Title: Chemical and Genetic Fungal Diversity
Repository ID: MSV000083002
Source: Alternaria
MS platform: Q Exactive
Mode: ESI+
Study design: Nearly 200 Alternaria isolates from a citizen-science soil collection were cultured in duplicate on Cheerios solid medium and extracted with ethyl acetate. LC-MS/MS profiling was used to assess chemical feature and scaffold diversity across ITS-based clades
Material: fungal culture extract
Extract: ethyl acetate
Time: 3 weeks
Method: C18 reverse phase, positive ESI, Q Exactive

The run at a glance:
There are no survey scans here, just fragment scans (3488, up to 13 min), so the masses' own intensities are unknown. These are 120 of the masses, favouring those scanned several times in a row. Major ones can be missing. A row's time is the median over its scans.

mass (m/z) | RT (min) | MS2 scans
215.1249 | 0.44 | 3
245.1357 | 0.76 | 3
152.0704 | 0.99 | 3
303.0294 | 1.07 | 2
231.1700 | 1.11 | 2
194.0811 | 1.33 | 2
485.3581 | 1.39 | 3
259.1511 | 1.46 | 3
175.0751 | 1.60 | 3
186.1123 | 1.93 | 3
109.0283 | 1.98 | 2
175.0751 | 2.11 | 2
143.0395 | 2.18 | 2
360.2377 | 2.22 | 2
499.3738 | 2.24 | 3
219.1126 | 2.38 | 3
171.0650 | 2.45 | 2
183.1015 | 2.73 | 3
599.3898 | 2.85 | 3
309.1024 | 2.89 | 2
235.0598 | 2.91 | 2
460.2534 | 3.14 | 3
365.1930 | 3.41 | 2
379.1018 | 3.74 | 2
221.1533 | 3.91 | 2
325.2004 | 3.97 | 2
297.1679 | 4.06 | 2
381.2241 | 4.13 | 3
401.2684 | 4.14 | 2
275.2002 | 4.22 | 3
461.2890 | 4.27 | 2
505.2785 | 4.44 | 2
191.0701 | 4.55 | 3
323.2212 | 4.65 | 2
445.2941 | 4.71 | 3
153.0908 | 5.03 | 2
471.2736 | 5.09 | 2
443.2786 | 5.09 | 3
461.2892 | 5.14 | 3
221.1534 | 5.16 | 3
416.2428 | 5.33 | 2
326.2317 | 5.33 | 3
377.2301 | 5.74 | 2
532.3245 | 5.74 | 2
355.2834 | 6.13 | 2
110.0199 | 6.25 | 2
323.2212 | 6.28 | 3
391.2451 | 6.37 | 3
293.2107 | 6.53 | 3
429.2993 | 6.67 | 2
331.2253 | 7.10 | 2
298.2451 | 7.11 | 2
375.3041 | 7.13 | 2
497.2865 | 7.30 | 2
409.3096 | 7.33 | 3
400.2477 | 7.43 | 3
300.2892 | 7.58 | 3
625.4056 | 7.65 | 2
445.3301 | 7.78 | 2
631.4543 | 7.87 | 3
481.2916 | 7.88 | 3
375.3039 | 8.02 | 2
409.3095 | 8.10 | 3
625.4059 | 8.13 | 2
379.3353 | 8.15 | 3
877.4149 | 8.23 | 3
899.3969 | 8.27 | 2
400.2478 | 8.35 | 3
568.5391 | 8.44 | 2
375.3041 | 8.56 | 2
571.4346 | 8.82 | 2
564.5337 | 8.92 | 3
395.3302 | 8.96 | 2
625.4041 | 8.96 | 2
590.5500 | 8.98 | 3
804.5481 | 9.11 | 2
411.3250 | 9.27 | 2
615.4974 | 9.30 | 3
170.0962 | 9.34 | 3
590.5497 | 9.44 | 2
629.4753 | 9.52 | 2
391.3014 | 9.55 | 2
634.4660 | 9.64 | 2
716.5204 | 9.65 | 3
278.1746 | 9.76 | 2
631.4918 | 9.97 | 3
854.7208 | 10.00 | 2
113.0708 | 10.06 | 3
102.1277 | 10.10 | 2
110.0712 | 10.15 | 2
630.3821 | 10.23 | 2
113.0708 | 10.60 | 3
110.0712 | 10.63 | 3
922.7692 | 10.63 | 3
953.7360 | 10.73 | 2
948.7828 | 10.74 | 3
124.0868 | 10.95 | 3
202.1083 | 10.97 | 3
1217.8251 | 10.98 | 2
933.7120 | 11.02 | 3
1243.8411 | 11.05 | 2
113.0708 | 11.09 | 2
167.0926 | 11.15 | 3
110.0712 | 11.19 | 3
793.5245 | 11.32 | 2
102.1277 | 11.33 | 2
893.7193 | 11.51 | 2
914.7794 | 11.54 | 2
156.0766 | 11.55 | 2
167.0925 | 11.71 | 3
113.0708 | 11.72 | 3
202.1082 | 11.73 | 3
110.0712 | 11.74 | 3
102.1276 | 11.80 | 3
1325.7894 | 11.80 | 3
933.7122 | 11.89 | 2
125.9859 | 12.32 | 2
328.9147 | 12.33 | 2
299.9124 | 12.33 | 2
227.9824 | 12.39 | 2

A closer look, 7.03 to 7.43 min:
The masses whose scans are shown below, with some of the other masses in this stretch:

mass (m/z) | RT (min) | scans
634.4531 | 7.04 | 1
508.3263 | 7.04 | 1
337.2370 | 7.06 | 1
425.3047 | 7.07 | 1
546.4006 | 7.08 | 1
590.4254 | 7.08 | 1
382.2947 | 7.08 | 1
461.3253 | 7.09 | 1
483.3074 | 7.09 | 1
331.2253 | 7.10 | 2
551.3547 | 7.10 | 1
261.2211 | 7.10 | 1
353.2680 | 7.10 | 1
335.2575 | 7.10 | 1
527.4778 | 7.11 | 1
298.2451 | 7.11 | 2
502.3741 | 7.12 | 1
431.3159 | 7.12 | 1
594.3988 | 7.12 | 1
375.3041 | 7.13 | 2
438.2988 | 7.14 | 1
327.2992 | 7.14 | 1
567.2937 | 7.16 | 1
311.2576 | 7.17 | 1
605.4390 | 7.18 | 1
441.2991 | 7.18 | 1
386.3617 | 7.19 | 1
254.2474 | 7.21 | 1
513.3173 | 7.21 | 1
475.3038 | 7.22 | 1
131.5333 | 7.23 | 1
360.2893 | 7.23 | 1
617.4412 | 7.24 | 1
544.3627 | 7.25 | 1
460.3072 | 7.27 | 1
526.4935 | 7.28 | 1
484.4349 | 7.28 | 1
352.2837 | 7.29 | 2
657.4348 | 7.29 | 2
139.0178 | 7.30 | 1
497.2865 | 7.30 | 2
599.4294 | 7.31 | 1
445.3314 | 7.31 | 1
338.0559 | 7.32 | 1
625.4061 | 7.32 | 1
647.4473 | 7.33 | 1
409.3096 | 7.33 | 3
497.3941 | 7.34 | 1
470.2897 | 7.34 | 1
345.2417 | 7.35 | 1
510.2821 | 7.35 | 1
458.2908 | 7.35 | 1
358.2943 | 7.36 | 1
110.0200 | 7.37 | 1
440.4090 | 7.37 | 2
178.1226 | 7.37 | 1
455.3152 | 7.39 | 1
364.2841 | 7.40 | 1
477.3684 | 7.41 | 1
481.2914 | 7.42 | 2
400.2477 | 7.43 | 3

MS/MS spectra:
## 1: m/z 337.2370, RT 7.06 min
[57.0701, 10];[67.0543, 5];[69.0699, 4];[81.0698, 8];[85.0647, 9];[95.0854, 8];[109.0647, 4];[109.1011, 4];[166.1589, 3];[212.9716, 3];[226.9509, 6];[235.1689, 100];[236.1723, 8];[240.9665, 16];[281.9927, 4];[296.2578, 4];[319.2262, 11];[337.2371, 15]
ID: The ion is C20H33O4+.
Annotated peaks:
  57.0701 C4H9+
  67.0543 C5H7+
  81.0698 C6H9+
  85.0647 C5H9O+
  95.0854 C7H11+
  235.1689 C15H23O2+
  319.2262 C20H31O3+ (loss of H2O)
  337.2371 C20H33O4+ precursor

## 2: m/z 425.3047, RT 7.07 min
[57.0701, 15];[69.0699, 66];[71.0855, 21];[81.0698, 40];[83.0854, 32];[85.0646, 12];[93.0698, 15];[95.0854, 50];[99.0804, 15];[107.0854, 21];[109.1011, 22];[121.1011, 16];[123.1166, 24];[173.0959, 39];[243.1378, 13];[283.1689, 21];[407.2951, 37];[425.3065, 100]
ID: The ion is C28H41O3+.
Annotated peaks:
  57.0701 C4H9+
  69.0699 C5H9+
  71.0855 C5H11+
  81.0698 C6H9+
  83.0854 C6H11+
  85.0646 C5H9O+
  93.0698 C7H9+
  95.0854 C7H11+
  99.0804 C6H11O+
  107.0854 C8H11+
  109.1011 C8H13+
  123.1166 C9H15+
  173.0959 C12H13O+
  243.1378 C16H19O2+
  283.1689 C19H23O2+
  407.2951 C28H39O2+ (loss of H2O)
  425.3065 C28H41O3+ precursor

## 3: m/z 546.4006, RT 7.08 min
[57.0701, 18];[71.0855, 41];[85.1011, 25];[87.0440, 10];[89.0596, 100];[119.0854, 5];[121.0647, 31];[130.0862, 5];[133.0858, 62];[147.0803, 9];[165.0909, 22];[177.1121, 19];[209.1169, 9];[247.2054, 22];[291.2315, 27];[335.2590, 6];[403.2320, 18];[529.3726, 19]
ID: The ion is C29H56NO8+. Likely class: Benzene and substituted derivatives.
Annotated peaks:
  57.0701 C4H9+
  71.0855 C5H11+
  85.1011 C6H13+
  87.0440 C4H7O2+
  119.0854 C9H11+
  121.0647 C8H9O+
  147.0803 C10H11O+
  165.0909 C10H13O2+
  209.1169 C12H17O3+
  247.2054 C17H27O+
  291.2315 C19H31O2+
  403.2320 C20H35O8+
  529.3726 C29H53O8+ (loss of NH3)

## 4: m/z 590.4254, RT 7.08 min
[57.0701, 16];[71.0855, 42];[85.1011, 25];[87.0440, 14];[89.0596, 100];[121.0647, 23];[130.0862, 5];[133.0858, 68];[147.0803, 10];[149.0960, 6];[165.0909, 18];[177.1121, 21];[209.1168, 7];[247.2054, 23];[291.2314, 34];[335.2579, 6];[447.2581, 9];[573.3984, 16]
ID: The ion is C31H60NO9+.
Annotated peaks:
  57.0701 C4H9+
  71.0855 C5H11+
  85.1011 C6H13+
  87.0440 C4H7O2+
  121.0647 C8H9O+
  147.0803 C10H11O+
  149.0960 C10H13O+
  165.0909 C10H13O2+
  209.1168 C12H17O3+
  247.2054 C17H27O+
  291.2314 C19H31O2+
  447.2581 C22H39O9+
  573.3984 C31H57O9+ (loss of NH3)

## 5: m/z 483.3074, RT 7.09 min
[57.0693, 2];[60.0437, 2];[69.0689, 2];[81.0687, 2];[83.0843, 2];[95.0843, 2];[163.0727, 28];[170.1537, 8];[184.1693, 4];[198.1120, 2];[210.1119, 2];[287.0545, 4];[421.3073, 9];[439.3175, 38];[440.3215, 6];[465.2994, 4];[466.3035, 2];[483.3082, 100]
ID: Likely formula C28H44O5 ([M+Na]+, ion C28H44NaO5+). This scan alone may not settle the call.
Annotated peaks:
  57.0693 C4H9+
  69.0689 C5H9+
  163.0727 C8H12NaO2+
  421.3073 C27H42NaO2+ (loss of CH2O3)
  439.3175 C27H44NaO3+ (loss of CO2)
  483.3082 C28H44NaO5+ precursor

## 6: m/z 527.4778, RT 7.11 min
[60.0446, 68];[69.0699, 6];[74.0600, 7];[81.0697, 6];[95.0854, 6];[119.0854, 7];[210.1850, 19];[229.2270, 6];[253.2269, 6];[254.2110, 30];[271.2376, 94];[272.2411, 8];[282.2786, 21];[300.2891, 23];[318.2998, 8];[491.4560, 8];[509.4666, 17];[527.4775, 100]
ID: Best ion formula, uncertain: C31H63N2O4+.
Annotated peaks:
  60.0446 C2H6NO+
  69.0699 C5H9+
  74.0600 C3H8NO+
  81.0697 C6H9+
  95.0854 C7H11+
  119.0854 C9H11+
  210.1850 C13H24NO+
  229.2270 C13H29N2O+
  253.2269 C15H29N2O+
  254.2110 C15H28NO2+
  271.2376 C15H31N2O2+
  282.2786 C18H36NO+
  300.2891 C18H38NO2+
  318.2998 C18H40NO3+
  491.4560 C31H59N2O2+ (loss of 2 H2O)
  509.4666 C31H61N2O3+ (loss of H2O)
  527.4775 C31H63N2O4+ precursor

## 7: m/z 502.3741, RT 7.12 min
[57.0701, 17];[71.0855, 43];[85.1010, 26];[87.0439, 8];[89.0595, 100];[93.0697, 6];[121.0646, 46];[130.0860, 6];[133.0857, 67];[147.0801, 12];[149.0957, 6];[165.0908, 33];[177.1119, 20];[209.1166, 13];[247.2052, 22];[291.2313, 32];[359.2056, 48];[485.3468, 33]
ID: Likely formula C27H48O7 ([M+NH4]+, ion C27H52NO7+). Likely class: Benzene and substituted derivatives.
Structure candidates for C27H48O7 [M+NH4]+, most likely first:
  CCCCCCC(C)(C)c1ccc(OCCOCCOCCOCCOCCOCCO)cc1, p=0.21
  CCCCCCCCCc1ccc(OCCOCCOCCOCCOCCOCCO)cc1, p=0.14
  other, p=0.65
Annotated peaks:
  57.0701 C4H9+
  71.0855 C5H11+
  85.1010 C6H13+
  87.0439 C4H7O2+
  93.0697 C7H9+
  121.0646 C8H9O+
  147.0801 C10H11O+
  149.0957 C10H13O+
  165.0908 C10H13O2+
  209.1166 C12H17O3+
  247.2052 C17H27O+
  359.2056 C18H31O7+
  485.3468 C27H49O7+ (loss of NH3)

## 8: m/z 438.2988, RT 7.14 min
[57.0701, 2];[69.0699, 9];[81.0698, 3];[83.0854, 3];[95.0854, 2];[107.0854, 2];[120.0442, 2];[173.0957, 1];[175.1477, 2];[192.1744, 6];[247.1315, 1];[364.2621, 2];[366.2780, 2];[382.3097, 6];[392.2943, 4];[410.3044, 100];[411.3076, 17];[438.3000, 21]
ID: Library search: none. Ranked ion formulas (unconfirmed): C28H40NO3+ 0.68. If right, neutral C28H39NO3, [M+H]+. Assuming C28H40NO3+: fragments: 410.3044 C27H40NO2+, 392.2943 C27H38NO+, 382.3097 C26H40NO+, 192.1744 C13H22N+, 69.0699 C5H9+. Precursor loses CO to 410.3044.

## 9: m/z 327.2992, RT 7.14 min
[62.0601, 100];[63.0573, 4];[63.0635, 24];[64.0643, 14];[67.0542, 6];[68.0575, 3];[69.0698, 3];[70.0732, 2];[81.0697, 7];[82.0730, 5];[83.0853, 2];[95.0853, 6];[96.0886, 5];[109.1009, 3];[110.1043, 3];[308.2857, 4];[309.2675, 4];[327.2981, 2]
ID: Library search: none. No formula scored well. By mass alone: 95.0853 C7H11+, 81.0697 C6H9+, 67.0542 C5H7+, 62.0601 C2H8NO+.

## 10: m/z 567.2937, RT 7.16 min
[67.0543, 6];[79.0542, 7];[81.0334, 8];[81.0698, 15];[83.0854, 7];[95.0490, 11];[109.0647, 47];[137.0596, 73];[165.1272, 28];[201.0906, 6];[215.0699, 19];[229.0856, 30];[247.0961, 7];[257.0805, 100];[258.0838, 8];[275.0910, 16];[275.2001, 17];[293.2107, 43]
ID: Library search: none. Ranked ion formulas (unconfirmed): C33H43O8+ 0.74; C25H47N2O10S+ 0.10. If right, neutral C33H42O8, [M+H]+. Assuming C33H43O8+: fragment formulas: 293.2107 C18H29O3+, 275.2001 C18H27O2+, 275.0910 C15H15O5+, 257.0805 C15H13O4+, 247.0961 C14H15O4+, 229.0856 C14H13O3+, 215.0699 C13H11O3+, 201.0906 C13H13O2+, 165.1272 C11H17O+, 137.0596 C8H9O2+, 109.0647 C7H9O+, 95.0490 C6H7O+, 83.0854 C6H11+, 81.0698 C6H9+, 81.0334 C5H5O+, 79.0542 C6H7+, 67.0543 C5H7+.

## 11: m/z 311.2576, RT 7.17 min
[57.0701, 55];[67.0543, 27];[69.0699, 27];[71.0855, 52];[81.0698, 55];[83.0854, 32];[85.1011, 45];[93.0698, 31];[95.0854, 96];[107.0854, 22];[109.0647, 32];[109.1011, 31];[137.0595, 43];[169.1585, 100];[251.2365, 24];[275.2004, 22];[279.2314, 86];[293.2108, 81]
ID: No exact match. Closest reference: 8-hydroxy-8-(3-octyloxiran-2-yl)octanoic acid, CCCCCCCCC1OC1C(O)CCCCCCC(=O)O ([M+H-H2O]+ 297.2424), shifted by +14.0157 (+CH2). That gives C19H35O3+. The formula is firmer than the structure.
Annotated peaks:
  57.0701 C4H9+
  67.0543 C5H7+
  69.0699 C5H9+
  71.0855 C5H11+
  81.0698 C6H9+
  83.0854 C6H11+
  85.1011 C6H13+
  93.0698 C7H9+
  95.0854 C7H11+
  107.0854 C8H11+
  109.0647 C7H9O+
  109.1011 C8H13+
  169.1585 C11H21O+
  251.2365 C17H31O+ (loss of C2H4O2)
  279.2314 C18H31O2+ (loss of CH4O)

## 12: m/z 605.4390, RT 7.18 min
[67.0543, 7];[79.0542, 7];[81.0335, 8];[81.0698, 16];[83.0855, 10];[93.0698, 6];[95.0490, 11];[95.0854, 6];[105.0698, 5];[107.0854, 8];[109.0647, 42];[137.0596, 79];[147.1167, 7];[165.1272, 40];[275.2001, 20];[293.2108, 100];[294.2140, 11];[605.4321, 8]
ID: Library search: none. Ranked ion formulas (unconfirmed): C36H61O7+ 0.25. By mass alone: 165.1272 C11H17O+, 147.1167 C11H15+, 137.0596 C8H9O2+, 109.0647 C7H9O+, 107.0854 C8H11+, 105.0698 C8H9+, 95.0854 C7H11+, 95.0490 C6H7O+, 93.0698 C7H9+, 83.0855 C6H11+, 81.0698 C6H9+, 81.0335 C5H5O+, 79.0542 C6H7+, 67.0543 C5H7+.

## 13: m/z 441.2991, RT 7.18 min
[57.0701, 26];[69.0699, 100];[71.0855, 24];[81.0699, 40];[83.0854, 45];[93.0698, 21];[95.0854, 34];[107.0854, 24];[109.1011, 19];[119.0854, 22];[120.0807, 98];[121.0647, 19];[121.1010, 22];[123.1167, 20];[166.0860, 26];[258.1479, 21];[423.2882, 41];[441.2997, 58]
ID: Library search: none. No formula scored well. Precursor loses H2O to 423.2882. By mass alone: 166.0860 C9H12NO2+, 123.1167 C9H15+, 121.0647 C8H9O+, 120.0807 C8H10N+, 119.0854 C9H11+, 109.1011 C8H13+, 107.0854 C8H11+, 95.0854 C7H11+, 93.0698 C7H9+, 83.0854 C6H11+, 81.0699 C6H9+, 71.0855 C5H11+, 69.0699 C5H9+, 57.0701 C4H9+.

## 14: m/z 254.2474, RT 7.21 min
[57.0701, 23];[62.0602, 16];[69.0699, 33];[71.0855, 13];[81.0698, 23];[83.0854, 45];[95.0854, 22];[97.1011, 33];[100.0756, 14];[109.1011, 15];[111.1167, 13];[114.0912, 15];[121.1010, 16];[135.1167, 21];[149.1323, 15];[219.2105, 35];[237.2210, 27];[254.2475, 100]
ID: Likely formula C16H31NO ([M+H]+, ion C16H32NO+).
Annotated peaks:
  57.0701 C4H9+
  62.0602 C2H8NO+
  69.0699 C5H9+
  71.0855 C5H11+
  81.0698 C6H9+
  83.0854 C6H11+
  95.0854 C7H11+
  97.1011 C7H13+
  100.0756 C5H10NO+
  109.1011 C8H13+
  111.1167 C8H15+
  114.0912 C6H12NO+
  135.1167 C10H15+
  219.2105 C16H27+ (loss of H2O + NH3)
  237.2210 C16H29O+ (loss of NH3)
  254.2475 C16H32NO+ precursor

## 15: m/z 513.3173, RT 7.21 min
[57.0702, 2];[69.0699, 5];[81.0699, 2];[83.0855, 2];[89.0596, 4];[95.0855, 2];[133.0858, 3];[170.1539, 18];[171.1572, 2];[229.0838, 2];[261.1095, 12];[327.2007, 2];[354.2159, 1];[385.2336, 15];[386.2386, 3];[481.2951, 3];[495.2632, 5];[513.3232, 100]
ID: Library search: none. No formula scored well. By mass alone: 170.1539 C10H20NO+, 133.0858 C6H13O3+, 95.0855 C7H11+, 89.0596 C4H9O2+, 83.0855 C6H11+, 81.0699 C6H9+, 69.0699 C5H9+, 57.0702 C4H9+.

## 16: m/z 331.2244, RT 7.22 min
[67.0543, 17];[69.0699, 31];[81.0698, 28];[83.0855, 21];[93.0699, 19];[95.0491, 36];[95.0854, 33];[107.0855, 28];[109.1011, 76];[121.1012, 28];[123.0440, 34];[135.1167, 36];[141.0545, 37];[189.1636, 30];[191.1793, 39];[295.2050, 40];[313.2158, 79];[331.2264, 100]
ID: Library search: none. No formula scored well. By mass alone: 141.0545 C7H9O3+, 135.1167 C10H15+, 123.0440 C7H7O2+, 109.1011 C8H13+, 107.0855 C8H11+, 95.0854 C7H11+, 95.0491 C6H7O+, 93.0699 C7H9+, 83.0855 C6H11+, 81.0698 C6H9+, 69.0699 C5H9+, 67.0543 C5H7+.

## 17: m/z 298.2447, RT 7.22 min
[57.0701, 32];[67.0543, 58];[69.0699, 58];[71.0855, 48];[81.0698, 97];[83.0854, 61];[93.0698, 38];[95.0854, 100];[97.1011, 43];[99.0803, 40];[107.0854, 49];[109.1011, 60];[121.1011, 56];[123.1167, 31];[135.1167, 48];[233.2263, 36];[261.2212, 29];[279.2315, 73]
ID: The ion is C18H33O3+. What was isolated is the M+1 isotope of that ion.

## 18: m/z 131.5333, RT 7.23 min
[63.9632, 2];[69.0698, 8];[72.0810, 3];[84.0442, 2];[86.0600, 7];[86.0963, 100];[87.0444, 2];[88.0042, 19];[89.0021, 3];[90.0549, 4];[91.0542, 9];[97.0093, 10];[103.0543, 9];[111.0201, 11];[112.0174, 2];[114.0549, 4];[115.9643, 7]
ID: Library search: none. No formula scored well.

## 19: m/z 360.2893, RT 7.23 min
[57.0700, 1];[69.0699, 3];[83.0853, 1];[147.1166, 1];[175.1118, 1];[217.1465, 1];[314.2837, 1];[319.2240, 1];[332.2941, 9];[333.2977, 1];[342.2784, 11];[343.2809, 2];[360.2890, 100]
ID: The ion is C23H38NO2+.
Annotated peaks:
  57.0700 C4H9+
  69.0699 C5H9+
  83.0853 C6H11+
  147.1166 C11H15+
  175.1118 C12H15O+
  314.2837 C22H36N+ (loss of CH2O2)
  332.2941 C22H38NO+ (loss of CO)
  342.2784 C23H36NO+ (loss of H2O)
  360.2890 C23H38NO2+ precursor

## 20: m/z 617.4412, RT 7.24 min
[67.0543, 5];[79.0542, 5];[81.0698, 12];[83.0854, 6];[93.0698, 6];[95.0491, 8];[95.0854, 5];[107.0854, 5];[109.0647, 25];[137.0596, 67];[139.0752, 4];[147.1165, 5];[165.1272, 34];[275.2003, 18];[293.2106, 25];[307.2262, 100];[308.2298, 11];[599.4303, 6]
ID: Likely formula C37H60O7 ([M+H]+, ion C37H61O7+).
Annotated peaks:
  67.0543 C5H7+
  79.0542 C6H7+
  81.0698 C6H9+
  83.0854 C6H11+
  93.0698 C7H9+
  95.0491 C6H7O+
  95.0854 C7H11+
  107.0854 C8H11+
  109.0647 C7H9O+
  137.0596 C8H9O2+
  139.0752 C8H11O2+
  147.1165 C11H15+
  165.1272 C11H17O+
  275.2003 C18H27O2+
  293.2106 C18H29O3+
  307.2262 C19H31O3+
  599.4303 C37H59O6+ (loss of H2O)

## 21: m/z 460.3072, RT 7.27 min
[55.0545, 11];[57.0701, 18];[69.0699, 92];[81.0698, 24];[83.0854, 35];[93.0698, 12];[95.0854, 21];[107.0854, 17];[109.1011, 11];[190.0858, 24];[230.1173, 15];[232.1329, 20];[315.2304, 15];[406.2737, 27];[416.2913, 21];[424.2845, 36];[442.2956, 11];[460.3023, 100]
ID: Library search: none. No formula scored well. By mass alone: 109.1011 C8H13+, 107.0854 C8H11+, 95.0854 C7H11+, 93.0698 C7H9+, 83.0854 C6H11+, 81.0698 C6H9+, 69.0699 C5H9+, 57.0701 C4H9+, 55.0545 C4H7+.

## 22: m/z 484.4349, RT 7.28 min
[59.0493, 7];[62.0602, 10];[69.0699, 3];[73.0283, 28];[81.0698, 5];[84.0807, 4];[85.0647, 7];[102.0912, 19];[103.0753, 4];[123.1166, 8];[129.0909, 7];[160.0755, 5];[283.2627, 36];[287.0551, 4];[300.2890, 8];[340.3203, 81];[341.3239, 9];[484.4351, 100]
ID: Best ion formula, uncertain: C29H58NO4+.
Annotated peaks:
  59.0493 C3H7O+
  62.0602 C2H8NO+
  69.0699 C5H9+
  73.0283 C3H5O2+
  81.0698 C6H9+
  84.0807 C5H10N+
  85.0647 C5H9O+
  102.0912 C5H12NO+
  103.0753 C5H11O2+
  123.1166 C9H15+
  129.0909 C7H13O2+
  283.2627 C18H35O2+
  300.2890 C18H38NO2+
  340.3203 C21H42NO2+
  484.4351 C29H58NO4+ precursor

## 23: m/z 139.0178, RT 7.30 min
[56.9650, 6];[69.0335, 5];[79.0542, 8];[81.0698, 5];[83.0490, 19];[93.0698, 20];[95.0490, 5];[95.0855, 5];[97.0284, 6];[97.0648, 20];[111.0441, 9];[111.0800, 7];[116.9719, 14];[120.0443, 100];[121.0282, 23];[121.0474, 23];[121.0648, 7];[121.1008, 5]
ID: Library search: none. No formula scored well.

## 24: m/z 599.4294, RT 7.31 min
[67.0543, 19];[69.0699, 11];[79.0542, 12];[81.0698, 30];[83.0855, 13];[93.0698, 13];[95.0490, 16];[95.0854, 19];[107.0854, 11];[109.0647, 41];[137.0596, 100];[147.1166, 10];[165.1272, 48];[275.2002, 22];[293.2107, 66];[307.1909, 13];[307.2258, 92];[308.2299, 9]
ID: Appears at about the same time as scan 20, and the two masses fit one molecule, C37H60O7, as [M+H]+ there and [M+H-H2O]+ here. The ion is then C37H59O6+.
Annotated peaks:
  67.0543 C5H7+
  69.0699 C5H9+
  79.0542 C6H7+
  81.0698 C6H9+
  83.0855 C6H11+
  93.0698 C7H9+
  95.0490 C6H7O+
  95.0854 C7H11+
  107.0854 C8H11+
  109.0647 C7H9O+
  137.0596 C8H9O2+
  147.1166 C11H15+
  165.1272 C11H17O+
  275.2002 C18H27O2+
  293.2107 C18H29O3+
  307.1909 C18H27O4+
  307.2258 C19H31O3+

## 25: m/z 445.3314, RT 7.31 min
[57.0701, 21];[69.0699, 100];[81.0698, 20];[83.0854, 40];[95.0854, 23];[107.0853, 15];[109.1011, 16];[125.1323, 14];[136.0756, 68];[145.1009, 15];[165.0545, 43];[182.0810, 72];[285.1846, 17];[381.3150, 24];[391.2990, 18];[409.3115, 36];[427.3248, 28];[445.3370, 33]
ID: Best ion formula, uncertain: C28H45O4+. This ion alone may not settle the call.
Annotated peaks:
  57.0701 C4H9+
  69.0699 C5H9+
  81.0698 C6H9+
  83.0854 C6H11+
  95.0854 C7H11+
  107.0853 C8H11+
  109.1011 C8H13+
  125.1323 C9H17+
  145.1009 C11H13+
  165.0545 C9H9O3+
  285.1846 C19H25O2+
  381.3150 C27H41O+ (loss of CH2O2 + H2O)
  391.2990 C28H39O+ (loss of 3 H2O)

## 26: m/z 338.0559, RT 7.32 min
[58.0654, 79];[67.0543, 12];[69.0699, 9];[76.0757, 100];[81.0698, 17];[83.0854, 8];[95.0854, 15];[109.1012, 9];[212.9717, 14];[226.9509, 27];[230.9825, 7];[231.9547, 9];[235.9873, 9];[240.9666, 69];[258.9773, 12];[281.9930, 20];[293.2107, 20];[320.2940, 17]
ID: Likely inorganic or metal-containing ion. This scan alone may not settle the call.

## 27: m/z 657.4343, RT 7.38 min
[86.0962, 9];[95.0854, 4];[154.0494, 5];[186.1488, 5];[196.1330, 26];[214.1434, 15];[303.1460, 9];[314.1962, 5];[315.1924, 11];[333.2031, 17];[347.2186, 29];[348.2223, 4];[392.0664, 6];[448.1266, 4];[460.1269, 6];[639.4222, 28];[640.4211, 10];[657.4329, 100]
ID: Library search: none. No formula scored well. By mass alone: 154.0494 C7H8NO3+, 95.0854 C7H11+, 86.0962 C5H12N+.

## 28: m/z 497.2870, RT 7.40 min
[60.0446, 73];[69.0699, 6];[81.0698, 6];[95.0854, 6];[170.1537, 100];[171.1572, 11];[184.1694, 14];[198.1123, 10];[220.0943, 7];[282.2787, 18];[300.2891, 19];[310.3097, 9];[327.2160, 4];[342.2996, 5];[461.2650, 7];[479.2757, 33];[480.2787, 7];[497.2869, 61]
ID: Best ion formula, uncertain: C28H42NaO6+. This scan alone may not settle the call.

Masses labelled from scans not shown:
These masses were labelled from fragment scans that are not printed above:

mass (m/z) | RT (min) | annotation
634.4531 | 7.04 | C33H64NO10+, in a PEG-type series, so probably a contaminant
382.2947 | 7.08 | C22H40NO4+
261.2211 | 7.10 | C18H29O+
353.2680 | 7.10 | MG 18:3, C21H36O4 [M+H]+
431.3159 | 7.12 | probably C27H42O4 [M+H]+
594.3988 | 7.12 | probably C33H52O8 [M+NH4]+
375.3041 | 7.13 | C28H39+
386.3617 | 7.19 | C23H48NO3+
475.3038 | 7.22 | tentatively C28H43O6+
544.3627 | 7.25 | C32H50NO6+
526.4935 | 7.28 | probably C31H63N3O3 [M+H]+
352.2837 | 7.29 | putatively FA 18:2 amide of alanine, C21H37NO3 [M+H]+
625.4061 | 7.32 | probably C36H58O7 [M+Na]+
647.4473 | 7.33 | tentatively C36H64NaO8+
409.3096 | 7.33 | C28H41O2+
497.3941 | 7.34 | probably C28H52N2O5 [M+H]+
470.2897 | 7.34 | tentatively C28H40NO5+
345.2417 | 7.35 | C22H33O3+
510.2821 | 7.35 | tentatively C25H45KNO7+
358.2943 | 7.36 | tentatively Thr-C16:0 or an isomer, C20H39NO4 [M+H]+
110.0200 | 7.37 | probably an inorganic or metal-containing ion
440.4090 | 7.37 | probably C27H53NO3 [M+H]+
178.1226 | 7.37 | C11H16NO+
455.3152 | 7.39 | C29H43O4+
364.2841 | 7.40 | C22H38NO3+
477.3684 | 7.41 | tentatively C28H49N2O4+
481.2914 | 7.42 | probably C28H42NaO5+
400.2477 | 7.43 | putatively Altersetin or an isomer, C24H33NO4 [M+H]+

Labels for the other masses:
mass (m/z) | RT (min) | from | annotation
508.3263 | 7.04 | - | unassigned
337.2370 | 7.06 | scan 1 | C20H33O4+
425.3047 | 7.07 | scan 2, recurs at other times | C28H41O3+ (perhaps background, or a peak's tail)
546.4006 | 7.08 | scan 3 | C29H56NO8+, in a PEG-type series, so probably a contaminant
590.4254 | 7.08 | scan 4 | C31H60NO9+, in a PEG-type series, so probably a contaminant
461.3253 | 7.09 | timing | probably [M+H]+ of the molecule that gives 483.3074 (C28H44O5)
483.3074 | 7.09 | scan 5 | probably C28H44O5 [M+Na]+
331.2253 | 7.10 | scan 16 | unassigned
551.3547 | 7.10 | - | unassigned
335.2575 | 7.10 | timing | probably [M+H-H2O]+ of the molecule that gives 353.2680 (MG 18:3)
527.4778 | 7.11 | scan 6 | tentatively C31H63N2O4+
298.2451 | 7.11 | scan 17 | perhaps an isotope peak of C18H33O3+
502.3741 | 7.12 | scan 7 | probably C27H48O7 [M+NH4]+, in a PEG-type series, so probably a contaminant
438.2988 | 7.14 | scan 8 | unassigned
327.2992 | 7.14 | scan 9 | unassigned
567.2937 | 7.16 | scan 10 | unassigned
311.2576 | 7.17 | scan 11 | C19H35O3+
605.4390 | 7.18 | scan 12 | unassigned
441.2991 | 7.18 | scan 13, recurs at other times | unassigned (perhaps background, or a peak's tail)
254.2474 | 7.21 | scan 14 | probably C16H31NO [M+H]+
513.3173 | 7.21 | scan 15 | unassigned
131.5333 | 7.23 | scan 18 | unassigned
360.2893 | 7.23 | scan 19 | C23H38NO2+
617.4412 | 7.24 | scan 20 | probably C37H60O7 [M+H]+
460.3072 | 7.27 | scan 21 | unassigned
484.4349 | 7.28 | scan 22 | tentatively C29H58NO4+
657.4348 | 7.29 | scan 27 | unassigned
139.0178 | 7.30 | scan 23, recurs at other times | unassigned (perhaps background, or a peak's tail)
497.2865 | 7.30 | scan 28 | tentatively C28H42NaO6+
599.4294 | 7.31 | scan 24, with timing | probably [M+H-H2O]+ of the molecule that gives 617.4412 (C37H60O7)
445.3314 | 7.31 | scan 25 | tentatively C28H45O4+
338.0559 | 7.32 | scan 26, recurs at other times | probably an inorganic or metal-containing ion (perhaps background, or a peak's tail)
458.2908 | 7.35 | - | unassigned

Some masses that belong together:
- At 7.09 min, 2 masses probably come from one molecule, C28H44O5: 483.3074 [M+Na]+ and 461.3253 [M+H]+.
- At 7.10 min, 2 masses probably come from one molecule, MG 18:3 (C21H36O4): 353.2680 [M+H]+ and 335.2575 [M+H-H2O]+.
- At 7.24 min, 2 masses probably come from one molecule, C37H60O7: 617.4412 [M+H]+ and 599.4294 [M+H-H2O]+.